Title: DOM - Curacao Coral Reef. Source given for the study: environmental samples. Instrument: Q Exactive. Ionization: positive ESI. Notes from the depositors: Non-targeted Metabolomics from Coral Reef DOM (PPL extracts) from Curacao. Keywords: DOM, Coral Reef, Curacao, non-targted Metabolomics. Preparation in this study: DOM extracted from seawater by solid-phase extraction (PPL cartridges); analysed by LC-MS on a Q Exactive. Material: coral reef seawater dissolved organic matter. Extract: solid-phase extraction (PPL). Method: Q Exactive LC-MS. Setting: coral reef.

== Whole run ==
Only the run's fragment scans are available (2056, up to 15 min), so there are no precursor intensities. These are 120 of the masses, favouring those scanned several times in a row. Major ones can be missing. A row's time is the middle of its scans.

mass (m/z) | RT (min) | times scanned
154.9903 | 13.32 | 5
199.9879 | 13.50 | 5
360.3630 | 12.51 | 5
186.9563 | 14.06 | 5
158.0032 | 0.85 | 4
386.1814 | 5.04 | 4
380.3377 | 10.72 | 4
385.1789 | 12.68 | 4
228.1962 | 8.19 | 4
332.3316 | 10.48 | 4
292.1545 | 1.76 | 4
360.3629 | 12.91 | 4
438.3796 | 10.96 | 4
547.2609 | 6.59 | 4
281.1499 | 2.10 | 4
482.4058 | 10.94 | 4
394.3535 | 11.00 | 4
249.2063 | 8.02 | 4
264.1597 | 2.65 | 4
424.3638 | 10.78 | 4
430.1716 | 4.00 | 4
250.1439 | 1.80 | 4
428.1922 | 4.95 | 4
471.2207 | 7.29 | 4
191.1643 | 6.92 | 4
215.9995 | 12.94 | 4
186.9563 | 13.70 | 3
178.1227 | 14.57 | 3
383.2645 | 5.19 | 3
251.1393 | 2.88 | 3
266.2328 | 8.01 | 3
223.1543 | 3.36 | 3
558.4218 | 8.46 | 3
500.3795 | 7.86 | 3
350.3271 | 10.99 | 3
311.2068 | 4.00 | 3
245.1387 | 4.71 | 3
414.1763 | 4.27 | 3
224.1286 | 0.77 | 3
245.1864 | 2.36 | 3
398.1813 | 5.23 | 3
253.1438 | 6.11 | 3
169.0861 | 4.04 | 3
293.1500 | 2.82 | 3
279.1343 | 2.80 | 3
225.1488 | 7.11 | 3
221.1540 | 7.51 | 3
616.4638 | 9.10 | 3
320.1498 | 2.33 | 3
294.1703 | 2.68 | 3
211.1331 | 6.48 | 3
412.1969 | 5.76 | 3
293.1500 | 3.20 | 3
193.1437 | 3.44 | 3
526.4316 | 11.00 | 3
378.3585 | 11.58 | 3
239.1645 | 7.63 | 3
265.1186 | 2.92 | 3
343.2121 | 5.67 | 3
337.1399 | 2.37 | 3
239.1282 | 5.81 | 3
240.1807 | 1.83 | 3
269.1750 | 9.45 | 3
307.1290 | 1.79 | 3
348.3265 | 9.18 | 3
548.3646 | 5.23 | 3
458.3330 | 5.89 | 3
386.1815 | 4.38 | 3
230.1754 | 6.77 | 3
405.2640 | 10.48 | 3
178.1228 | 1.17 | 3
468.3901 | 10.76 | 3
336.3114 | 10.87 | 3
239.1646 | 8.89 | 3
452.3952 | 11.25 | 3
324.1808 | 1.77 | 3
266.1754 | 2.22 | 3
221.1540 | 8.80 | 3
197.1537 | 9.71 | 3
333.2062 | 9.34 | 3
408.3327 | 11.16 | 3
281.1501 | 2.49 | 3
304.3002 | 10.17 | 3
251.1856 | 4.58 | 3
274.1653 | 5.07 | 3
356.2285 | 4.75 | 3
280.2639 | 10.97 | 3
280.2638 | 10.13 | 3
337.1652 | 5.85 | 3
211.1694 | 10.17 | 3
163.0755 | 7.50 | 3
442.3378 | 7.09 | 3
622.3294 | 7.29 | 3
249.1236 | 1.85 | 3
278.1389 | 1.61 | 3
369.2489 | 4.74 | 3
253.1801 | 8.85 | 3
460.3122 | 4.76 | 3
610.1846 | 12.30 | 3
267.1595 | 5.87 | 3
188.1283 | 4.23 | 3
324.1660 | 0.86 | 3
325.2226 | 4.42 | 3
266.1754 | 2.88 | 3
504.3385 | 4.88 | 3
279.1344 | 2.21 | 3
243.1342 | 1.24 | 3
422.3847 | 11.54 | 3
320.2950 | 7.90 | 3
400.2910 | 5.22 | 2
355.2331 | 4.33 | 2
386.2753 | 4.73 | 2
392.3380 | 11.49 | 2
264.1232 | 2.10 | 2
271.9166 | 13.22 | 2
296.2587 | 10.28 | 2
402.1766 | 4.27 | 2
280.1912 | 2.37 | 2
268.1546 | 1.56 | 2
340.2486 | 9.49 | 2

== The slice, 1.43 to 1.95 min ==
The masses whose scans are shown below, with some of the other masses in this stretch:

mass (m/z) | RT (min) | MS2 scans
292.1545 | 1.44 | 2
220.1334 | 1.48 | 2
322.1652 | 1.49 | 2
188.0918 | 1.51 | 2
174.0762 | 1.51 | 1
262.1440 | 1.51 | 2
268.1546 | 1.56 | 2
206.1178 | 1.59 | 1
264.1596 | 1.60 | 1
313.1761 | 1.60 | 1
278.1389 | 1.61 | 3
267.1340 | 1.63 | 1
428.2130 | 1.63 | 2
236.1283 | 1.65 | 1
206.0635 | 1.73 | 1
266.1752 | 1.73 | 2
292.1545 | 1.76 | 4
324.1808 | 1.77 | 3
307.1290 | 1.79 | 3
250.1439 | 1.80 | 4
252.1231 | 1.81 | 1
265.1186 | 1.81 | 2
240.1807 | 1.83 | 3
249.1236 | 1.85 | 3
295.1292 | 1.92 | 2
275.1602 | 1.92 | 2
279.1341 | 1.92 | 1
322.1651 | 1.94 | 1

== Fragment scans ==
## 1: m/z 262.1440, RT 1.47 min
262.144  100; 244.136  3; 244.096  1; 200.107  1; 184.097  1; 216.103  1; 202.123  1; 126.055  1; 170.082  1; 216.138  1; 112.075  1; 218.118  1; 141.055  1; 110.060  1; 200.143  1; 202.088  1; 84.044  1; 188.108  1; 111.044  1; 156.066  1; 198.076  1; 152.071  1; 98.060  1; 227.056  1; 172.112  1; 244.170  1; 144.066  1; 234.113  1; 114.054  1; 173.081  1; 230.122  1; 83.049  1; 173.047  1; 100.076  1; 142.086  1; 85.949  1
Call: Composition C15H20NO3+; not identified further. A better scan would help confirm this.
Assigned peaks: 83.049 = C5H7O+ | 84.044 = C4H6NO+ | 98.060 = C5H8NO+ | 100.076 = C5H10NO+ | 110.060 = C6H8NO+ | 111.044 = C6H7O2+ | 112.075 = C6H10NO+ | 114.054 = C5H8NO2+ | 126.055 = C6H8NO2+ | 141.055 = C7H9O3+ | 142.086 = C7H12NO2+ | 144.066 = C6H10NO3+ | 152.071 = C8H10NO2+ | 156.066 = C7H10NO3+ | 170.082 = C8H12NO3+ | 172.112 = C12H14N+ | 173.047 = C10H7NO2+• | 184.097 = C9H14NO3+ | 200.107 = C13H14NO+ | 200.143 = C14H18N+ | 202.123 = C13H16NO+ | 216.103 = C13H14NO2+ | 216.138 = C14H18NO+ | 218.118 = C13H16NO2+ | 234.113 = C13H16NO3+ | 262.144 = C15H20NO3+ (precursor)

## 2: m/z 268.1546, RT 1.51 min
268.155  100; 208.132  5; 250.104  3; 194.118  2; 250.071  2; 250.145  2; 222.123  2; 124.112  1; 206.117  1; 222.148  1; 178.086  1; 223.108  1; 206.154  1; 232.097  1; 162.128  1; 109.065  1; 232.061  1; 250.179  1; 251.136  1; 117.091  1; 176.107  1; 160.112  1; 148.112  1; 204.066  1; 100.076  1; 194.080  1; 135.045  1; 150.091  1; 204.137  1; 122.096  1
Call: Composition C14H22NO4+; not identified further.

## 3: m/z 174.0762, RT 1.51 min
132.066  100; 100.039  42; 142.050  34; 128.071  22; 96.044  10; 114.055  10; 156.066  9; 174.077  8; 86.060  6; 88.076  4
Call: C7H12NO4+; most likely C7H11NO4 as [M+H]+. No structure assigned.
Assigned peaks: 86.060 = C4H8NO+ | 88.076 = C4H10NO+ | 96.044 = C5H6NO+ | 100.039 = C4H6NO2+ | 114.055 = C5H8NO2+ | 128.071 = C6H10NO2+ | 132.066 = C5H10NO3+ | 142.050 = C6H8NO3+ | 156.066 = C7H10NO3+ | 174.077 = C7H12NO4+ (precursor)

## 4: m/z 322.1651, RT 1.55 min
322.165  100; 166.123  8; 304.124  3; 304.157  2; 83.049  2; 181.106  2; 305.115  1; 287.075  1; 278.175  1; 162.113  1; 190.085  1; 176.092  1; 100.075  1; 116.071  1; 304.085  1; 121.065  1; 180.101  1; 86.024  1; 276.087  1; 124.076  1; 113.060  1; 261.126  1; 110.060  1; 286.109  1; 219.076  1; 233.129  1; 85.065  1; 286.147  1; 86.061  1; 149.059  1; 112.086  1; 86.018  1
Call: Tentative composition C17H24NO5+.
Assigned peaks: 83.049 = C5H7O+ | 85.065 = C5H9O+ | 86.024 = C3H4NO2+ | 86.061 = C4H8NO+ | 100.075 = C5H10NO+ | 110.060 = C6H8NO+ | 113.060 = C6H9O2+ | 116.071 = C5H10NO2+ | 121.065 = C8H9O+ | 124.076 = C7H10NO+ | 149.059 = C9H9O2+ | 162.113 = C7H16NO3+ | 166.123 = C10H16NO+ | 176.092 = C7H14NO4+ | 180.101 = C10H14NO2+ | 181.106 = C7H17O5+ | 278.175 = C16H24NO3+ | 322.165 = C17H24NO5+ (precursor)

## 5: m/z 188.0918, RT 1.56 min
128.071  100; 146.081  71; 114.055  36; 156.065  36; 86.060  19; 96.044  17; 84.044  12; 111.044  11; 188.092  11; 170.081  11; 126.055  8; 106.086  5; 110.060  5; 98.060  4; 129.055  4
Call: Composition C8H14NO4+; not identified further. Class: Organooxygen compounds.
Assigned peaks: 84.044 = C4H6NO+ | 86.060 = C4H8NO+ | 96.044 = C5H6NO+ | 98.060 = C5H8NO+ | 106.086 = C4H12NO2+ | 110.060 = C6H8NO+ | 111.044 = C6H7O2+ | 114.055 = C5H8NO2+ | 126.055 = C6H8NO2+ | 128.071 = C6H10NO2+ | 129.055 = C6H9O3+ | 146.081 = C6H12NO3+ | 156.065 = C7H10NO3+ | 170.081 = C8H12NO3+ | 188.092 = C8H14NO4+ (precursor)

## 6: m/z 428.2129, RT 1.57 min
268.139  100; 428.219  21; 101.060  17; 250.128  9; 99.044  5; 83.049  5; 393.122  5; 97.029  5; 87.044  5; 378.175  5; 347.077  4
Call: Ranked ion formulas (unconfirmed): C17H34NO11+, score 0.84. The first would be C17H30O11 as [M+NH4]+. If C17H34NO11+: fragments: 378.175 C16H28NO9+, 268.139 C10H22NO7+, 250.128 C10H20NO6+, 101.060 C5H9O2+, 99.044 C5H7O2+, 97.029 C5H5O2+, 87.044 C4H7O2+, 83.049 C5H7O+. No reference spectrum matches.

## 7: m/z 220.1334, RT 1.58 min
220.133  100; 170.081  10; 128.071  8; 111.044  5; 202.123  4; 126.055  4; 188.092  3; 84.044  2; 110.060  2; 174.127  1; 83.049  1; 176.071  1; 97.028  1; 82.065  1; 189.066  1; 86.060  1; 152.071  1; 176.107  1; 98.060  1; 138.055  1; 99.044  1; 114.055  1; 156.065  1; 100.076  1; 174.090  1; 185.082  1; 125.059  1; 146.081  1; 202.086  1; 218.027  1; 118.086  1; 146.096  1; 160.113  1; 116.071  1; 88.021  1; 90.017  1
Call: C13H18NO2+; most likely C13H17NO2 as [M+H]+. No structure assigned.
Assigned peaks: 82.065 = C5H8N+ | 83.049 = C5H7O+ | 84.044 = C4H6NO+ | 86.060 = C4H8NO+ | 97.028 = C5H5O2+ | 98.060 = C5H8NO+ | 99.044 = C5H7O2+ | 100.076 = C5H10NO+ | 110.060 = C6H8NO+ | 111.044 = C6H7O2+ | 114.055 = C5H8NO2+ | 116.071 = C5H10NO2+ | 118.086 = C5H12NO2+ | 125.059 = C7H9O2+ | 126.055 = C6H8NO2+ | 128.071 = C6H10NO2+ | 138.055 = C7H8NO2+ | 146.096 = C10H12N+ | 152.071 = C8H10NO2+ | 160.113 = C11H14N+ | 174.090 = C11H12NO+ | 174.127 = C12H16N+ | 176.071 = C10H10NO2+ | 176.107 = C11H14NO+ | 202.123 = C13H16NO+ | 220.133 = C13H18NO2+ (precursor)

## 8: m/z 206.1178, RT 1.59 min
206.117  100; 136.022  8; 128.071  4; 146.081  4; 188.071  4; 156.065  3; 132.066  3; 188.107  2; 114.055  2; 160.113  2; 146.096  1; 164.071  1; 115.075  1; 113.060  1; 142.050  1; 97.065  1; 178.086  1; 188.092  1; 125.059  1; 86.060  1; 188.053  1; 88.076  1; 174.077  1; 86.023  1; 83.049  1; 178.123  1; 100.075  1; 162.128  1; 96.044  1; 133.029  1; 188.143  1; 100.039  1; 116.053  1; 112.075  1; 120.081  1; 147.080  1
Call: Tentative composition C12H16NO2+.

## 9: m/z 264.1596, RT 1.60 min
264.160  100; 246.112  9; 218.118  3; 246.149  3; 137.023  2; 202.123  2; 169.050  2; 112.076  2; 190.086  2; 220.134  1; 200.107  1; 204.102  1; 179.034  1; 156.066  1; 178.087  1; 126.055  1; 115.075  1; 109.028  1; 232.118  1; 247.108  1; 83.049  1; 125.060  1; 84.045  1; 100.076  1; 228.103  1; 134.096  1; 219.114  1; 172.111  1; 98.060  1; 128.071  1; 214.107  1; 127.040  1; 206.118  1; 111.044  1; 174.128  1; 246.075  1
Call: Composition C15H22NO3+; not identified further.
Assigned peaks: 83.049 = C5H7O+ | 84.045 = C4H6NO+ | 98.060 = C5H8NO+ | 100.076 = C5H10NO+ | 109.028 = C6H5O2+ | 111.044 = C6H7O2+ | 112.076 = C6H10NO+ | 115.075 = C6H11O2+ | 125.060 = C7H9O2+ | 126.055 = C6H8NO2+ | 127.040 = C6H7O3+ | 128.071 = C6H10NO2+ | 134.096 = C9H12N+ | 137.023 = C7H5O3+ | 156.066 = C7H10NO3+ | 172.111 = C12H14N+ | 174.128 = C12H16N+ | 178.087 = C10H12NO2+ | 190.086 = C11H12NO2+ | 200.107 = C13H14NO+ | 202.123 = C13H16NO+ | 204.102 = C12H14NO2+ | 206.118 = C12H16NO2+ | 218.118 = C13H16NO2+ | 220.134 = C13H18NO2+ | 246.149 = C15H20NO2+ | 264.160 = C15H22NO3+ (precursor)

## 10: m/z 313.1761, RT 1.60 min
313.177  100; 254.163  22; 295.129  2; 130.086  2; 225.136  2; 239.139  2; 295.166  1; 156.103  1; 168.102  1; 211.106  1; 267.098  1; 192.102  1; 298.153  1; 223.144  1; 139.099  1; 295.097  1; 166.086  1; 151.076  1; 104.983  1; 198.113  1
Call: Tentative composition C15H25N2O5+.
Assigned peaks: 104.983 = C2HO5+ | 130.086 = C6H12NO2+ | 151.076 = C9H11O2+ | 156.103 = C8H14NO2+ | 166.086 = C9H12NO2+ | 168.102 = C9H14NO2+ | 192.102 = C11H14NO2+ | 198.113 = C10H16NO3+ | 223.144 = C12H19N2O2+ | 225.136 = C12H19NO3+• | 239.139 = C12H19N2O3+ | 254.163 = C13H22N2O3+• | 295.166 = C15H23N2O4+ | 313.177 = C15H25N2O5+ (precursor)

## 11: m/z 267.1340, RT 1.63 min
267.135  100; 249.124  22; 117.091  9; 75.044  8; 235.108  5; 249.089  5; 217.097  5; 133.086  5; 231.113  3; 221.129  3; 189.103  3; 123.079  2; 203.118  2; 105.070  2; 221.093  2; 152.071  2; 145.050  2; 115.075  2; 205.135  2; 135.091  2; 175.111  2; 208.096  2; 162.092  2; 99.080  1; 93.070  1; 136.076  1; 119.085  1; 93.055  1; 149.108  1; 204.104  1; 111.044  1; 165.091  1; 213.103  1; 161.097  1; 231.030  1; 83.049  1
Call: Tentative composition C13H19N2O4+.
Assigned peaks: 75.044 = C3H7O2+ | 83.049 = C5H7O+ | 93.055 = C3H9O3+ | 93.070 = C7H9+ | 99.080 = C6H11O+ | 105.070 = C8H9+ | 111.044 = C6H7O2+ | 115.075 = C6H11O2+ | 117.091 = C6H13O2+ | 119.085 = C9H11+ | 123.079 = C8H11O+ | 133.086 = C6H13O3+ | 135.091 = C8H11N2+ | 136.076 = C8H10NO+ | 145.050 = C6H9O4+ | 149.108 = C9H13N2+ | 152.071 = C8H10NO2+ | 161.097 = C11H13O+ | 162.092 = C10H12NO+ | 165.091 = C10H13O2+ | 175.111 = C12H15O+ | 189.103 = C11H13N2O+ | 203.118 = C12H15N2O+ | 208.096 = C11H14NO3+ | 213.103 = C13H13N2O+ | 217.097 = C12H13N2O2+ | 221.093 = C11H13N2O3+ | 221.129 = C12H17N2O2+ | 231.113 = C13H15N2O2+ | 235.108 = C12H15N2O3+ | 249.124 = C13H17N2O3+ | 267.135 = C13H19N2O4+ (precursor)
Chance of each structure for C13H18N2O4 [M+H]+: COc1cc(OC)nc(C2CCCCC2C(=O)O)n1, p=0.19 | none of these, p=0.81

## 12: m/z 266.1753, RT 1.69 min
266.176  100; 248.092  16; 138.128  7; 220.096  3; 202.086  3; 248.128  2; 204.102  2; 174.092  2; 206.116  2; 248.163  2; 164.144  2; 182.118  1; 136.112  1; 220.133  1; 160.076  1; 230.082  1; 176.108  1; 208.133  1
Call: Composition C15H24NO3+; not identified further. A better scan would help confirm this.

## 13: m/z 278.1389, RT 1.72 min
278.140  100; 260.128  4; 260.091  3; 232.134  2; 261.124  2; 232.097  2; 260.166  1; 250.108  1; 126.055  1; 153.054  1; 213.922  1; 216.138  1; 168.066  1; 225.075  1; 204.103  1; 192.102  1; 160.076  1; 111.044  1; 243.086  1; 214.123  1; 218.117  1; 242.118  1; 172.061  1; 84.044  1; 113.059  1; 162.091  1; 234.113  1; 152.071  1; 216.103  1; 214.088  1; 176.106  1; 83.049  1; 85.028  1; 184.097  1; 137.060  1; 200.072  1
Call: Composition C15H20NO4+; not identified further.
Assigned peaks: 83.049 = C5H7O+ | 84.044 = C4H6NO+ | 85.028 = C4H5O2+ | 111.044 = C6H7O2+ | 113.059 = C6H9O2+ | 126.055 = C6H8NO2+ | 137.060 = C8H9O2+ | 152.071 = C8H10NO2+ | 153.054 = C8H9O3+ | 160.076 = C10H10NO+ | 162.091 = C10H12NO+ | 168.066 = C8H10NO3+ | 172.061 = C7H10NO4+ | 184.097 = C9H14NO3+ | 192.102 = C11H14NO2+ | 204.103 = C12H14NO2+ | 214.123 = C14H16NO+ | 216.138 = C14H18NO+ | 218.117 = C13H16NO2+ | 232.097 = C13H14NO3+ | 232.134 = C14H18NO2+ | 234.113 = C13H16NO3+ | 242.118 = C15H16NO2+ | 250.108 = C13H16NO4+ | 260.128 = C15H18NO3+ | 278.140 = C15H20NO4+ (precursor)

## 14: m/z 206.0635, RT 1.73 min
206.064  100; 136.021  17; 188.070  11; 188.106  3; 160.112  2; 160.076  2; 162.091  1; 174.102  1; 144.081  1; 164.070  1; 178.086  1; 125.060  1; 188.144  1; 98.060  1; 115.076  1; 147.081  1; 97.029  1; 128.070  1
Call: Fragments with one fitting formula: 144.081 C10H10N+. No formula scored well. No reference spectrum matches.

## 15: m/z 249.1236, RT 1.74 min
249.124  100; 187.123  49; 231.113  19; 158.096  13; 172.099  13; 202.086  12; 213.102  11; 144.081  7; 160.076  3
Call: C13H17N2O3+; most likely C13H16N2O3 as [M+H]+. No structure assigned.
Assigned peaks: 144.081 = C10H10N+ | 158.096 = C11H12N+ | 160.076 = C10H10NO+ | 172.099 = C11H12N2+• | 187.123 = C12H15N2+ | 202.086 = C12H12NO2+ | 213.102 = C13H13N2O+ | 231.113 = C13H15N2O2+ | 249.124 = C13H17N2O3+ (precursor)

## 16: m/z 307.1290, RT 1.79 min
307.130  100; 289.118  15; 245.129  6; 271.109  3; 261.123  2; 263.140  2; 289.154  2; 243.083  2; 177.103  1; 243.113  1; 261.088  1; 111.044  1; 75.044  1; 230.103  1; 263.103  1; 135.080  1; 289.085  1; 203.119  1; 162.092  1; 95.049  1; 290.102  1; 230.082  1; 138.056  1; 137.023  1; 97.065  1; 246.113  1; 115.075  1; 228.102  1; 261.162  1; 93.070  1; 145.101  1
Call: Composition C15H19N2O5+; not identified further.
Assigned peaks: 75.044 = C3H7O2+ | 93.070 = C7H9+ | 95.049 = C6H7O+ | 97.065 = C6H9O+ | 111.044 = C6H7O2+ | 115.075 = C6H11O2+ | 135.080 = C9H11O+ | 137.023 = C7H5O3+ | 138.056 = C7H8NO2+ | 145.101 = C11H13+ | 162.092 = C10H12NO+ | 177.103 = C10H13N2O+ | 203.119 = C12H15N2O+ | 228.102 = C14H14NO2+ | 230.082 = C13H12NO3+ | 230.103 = C10H16NO5+ | 243.113 = C14H15N2O2+ | 245.129 = C14H17N2O2+ | 246.113 = C14H16NO3+ | 261.088 = C13H13N2O4+ | 261.123 = C14H17N2O3+ | 263.103 = C13H15N2O4+ | 263.140 = C14H19N2O3+ | 271.109 = C15H15N2O3+ | 289.118 = C15H17N2O4+ | 290.102 = C15H16NO5+ | 307.130 = C15H19N2O5+ (precursor)

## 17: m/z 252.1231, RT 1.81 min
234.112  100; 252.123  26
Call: C13H18NO4+; most likely C13H17NO4 as [M+H]+. No structure assigned.
Assigned peaks: 234.112 = C13H16NO3+ | 252.123 = C13H18NO4+ (precursor)

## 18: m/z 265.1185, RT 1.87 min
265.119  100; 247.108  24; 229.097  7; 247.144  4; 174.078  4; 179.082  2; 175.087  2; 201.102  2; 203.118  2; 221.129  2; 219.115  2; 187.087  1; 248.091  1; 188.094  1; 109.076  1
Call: Composition C13H17N2O4+; not identified further.
Assigned peaks: 109.076 = C6H9N2+ | 174.078 = C10H10N2O+• | 175.087 = C10H11N2O+ | 179.082 = C9H11N2O2+ | 187.087 = C11H11N2O+ | 201.102 = C12H13N2O+ | 203.118 = C12H15N2O+ | 221.129 = C12H17N2O2+ | 229.097 = C13H13N2O2+ | 247.108 = C13H15N2O3+ | 248.091 = C13H14NO4+ | 265.119 = C13H17N2O4+ (precursor)

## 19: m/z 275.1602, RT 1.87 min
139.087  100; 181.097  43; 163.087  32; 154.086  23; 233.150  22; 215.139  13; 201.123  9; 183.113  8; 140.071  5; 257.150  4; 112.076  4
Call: Composition C12H23N2O5+; not identified further.
Assigned peaks: 112.076 = C6H10NO+ | 139.087 = C7H11N2O+ | 140.071 = C7H10NO2+ | 154.086 = C8H12NO2+ | 163.087 = C9H11N2O+ | 181.097 = C9H13N2O2+ | 183.113 = C9H15N2O2+ | 201.123 = C9H17N2O3+ | 215.139 = C10H19N2O3+ | 233.150 = C10H21N2O4+ | 257.150 = C12H21N2O4+

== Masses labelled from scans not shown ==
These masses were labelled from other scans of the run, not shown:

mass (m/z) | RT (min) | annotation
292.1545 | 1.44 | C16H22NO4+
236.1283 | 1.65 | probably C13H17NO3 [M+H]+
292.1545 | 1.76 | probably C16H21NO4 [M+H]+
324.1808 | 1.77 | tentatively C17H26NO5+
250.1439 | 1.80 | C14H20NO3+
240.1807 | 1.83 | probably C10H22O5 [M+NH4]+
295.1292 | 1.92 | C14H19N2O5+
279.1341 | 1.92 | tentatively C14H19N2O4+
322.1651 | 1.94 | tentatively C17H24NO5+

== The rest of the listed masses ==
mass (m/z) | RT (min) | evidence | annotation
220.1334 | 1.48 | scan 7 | probably C13H17NO2 [M+H]+
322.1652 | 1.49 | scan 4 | tentatively C17H24NO5+
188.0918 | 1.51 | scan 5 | C8H14NO4+
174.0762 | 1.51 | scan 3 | probably C7H11NO4 [M+H]+
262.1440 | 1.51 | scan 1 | probably C15H20NO3+
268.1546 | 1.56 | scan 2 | probably C14H22NO4+
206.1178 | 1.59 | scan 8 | tentatively C12H16NO2+
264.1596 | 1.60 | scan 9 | C15H22NO3+
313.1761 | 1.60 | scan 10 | tentatively C15H25N2O5+
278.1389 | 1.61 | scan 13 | C15H20NO4+
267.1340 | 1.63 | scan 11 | tentatively C13H19N2O4+
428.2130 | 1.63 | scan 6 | unassigned
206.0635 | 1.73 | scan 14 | unassigned
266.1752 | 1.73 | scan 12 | probably C15H24NO3+
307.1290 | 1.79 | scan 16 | C15H19N2O5+
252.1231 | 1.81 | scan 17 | probably C13H17NO4 [M+H]+
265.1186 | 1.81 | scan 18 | C13H17N2O4+
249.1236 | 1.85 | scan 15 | probably C13H16N2O3 [M+H]+
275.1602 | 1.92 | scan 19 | C12H23N2O5+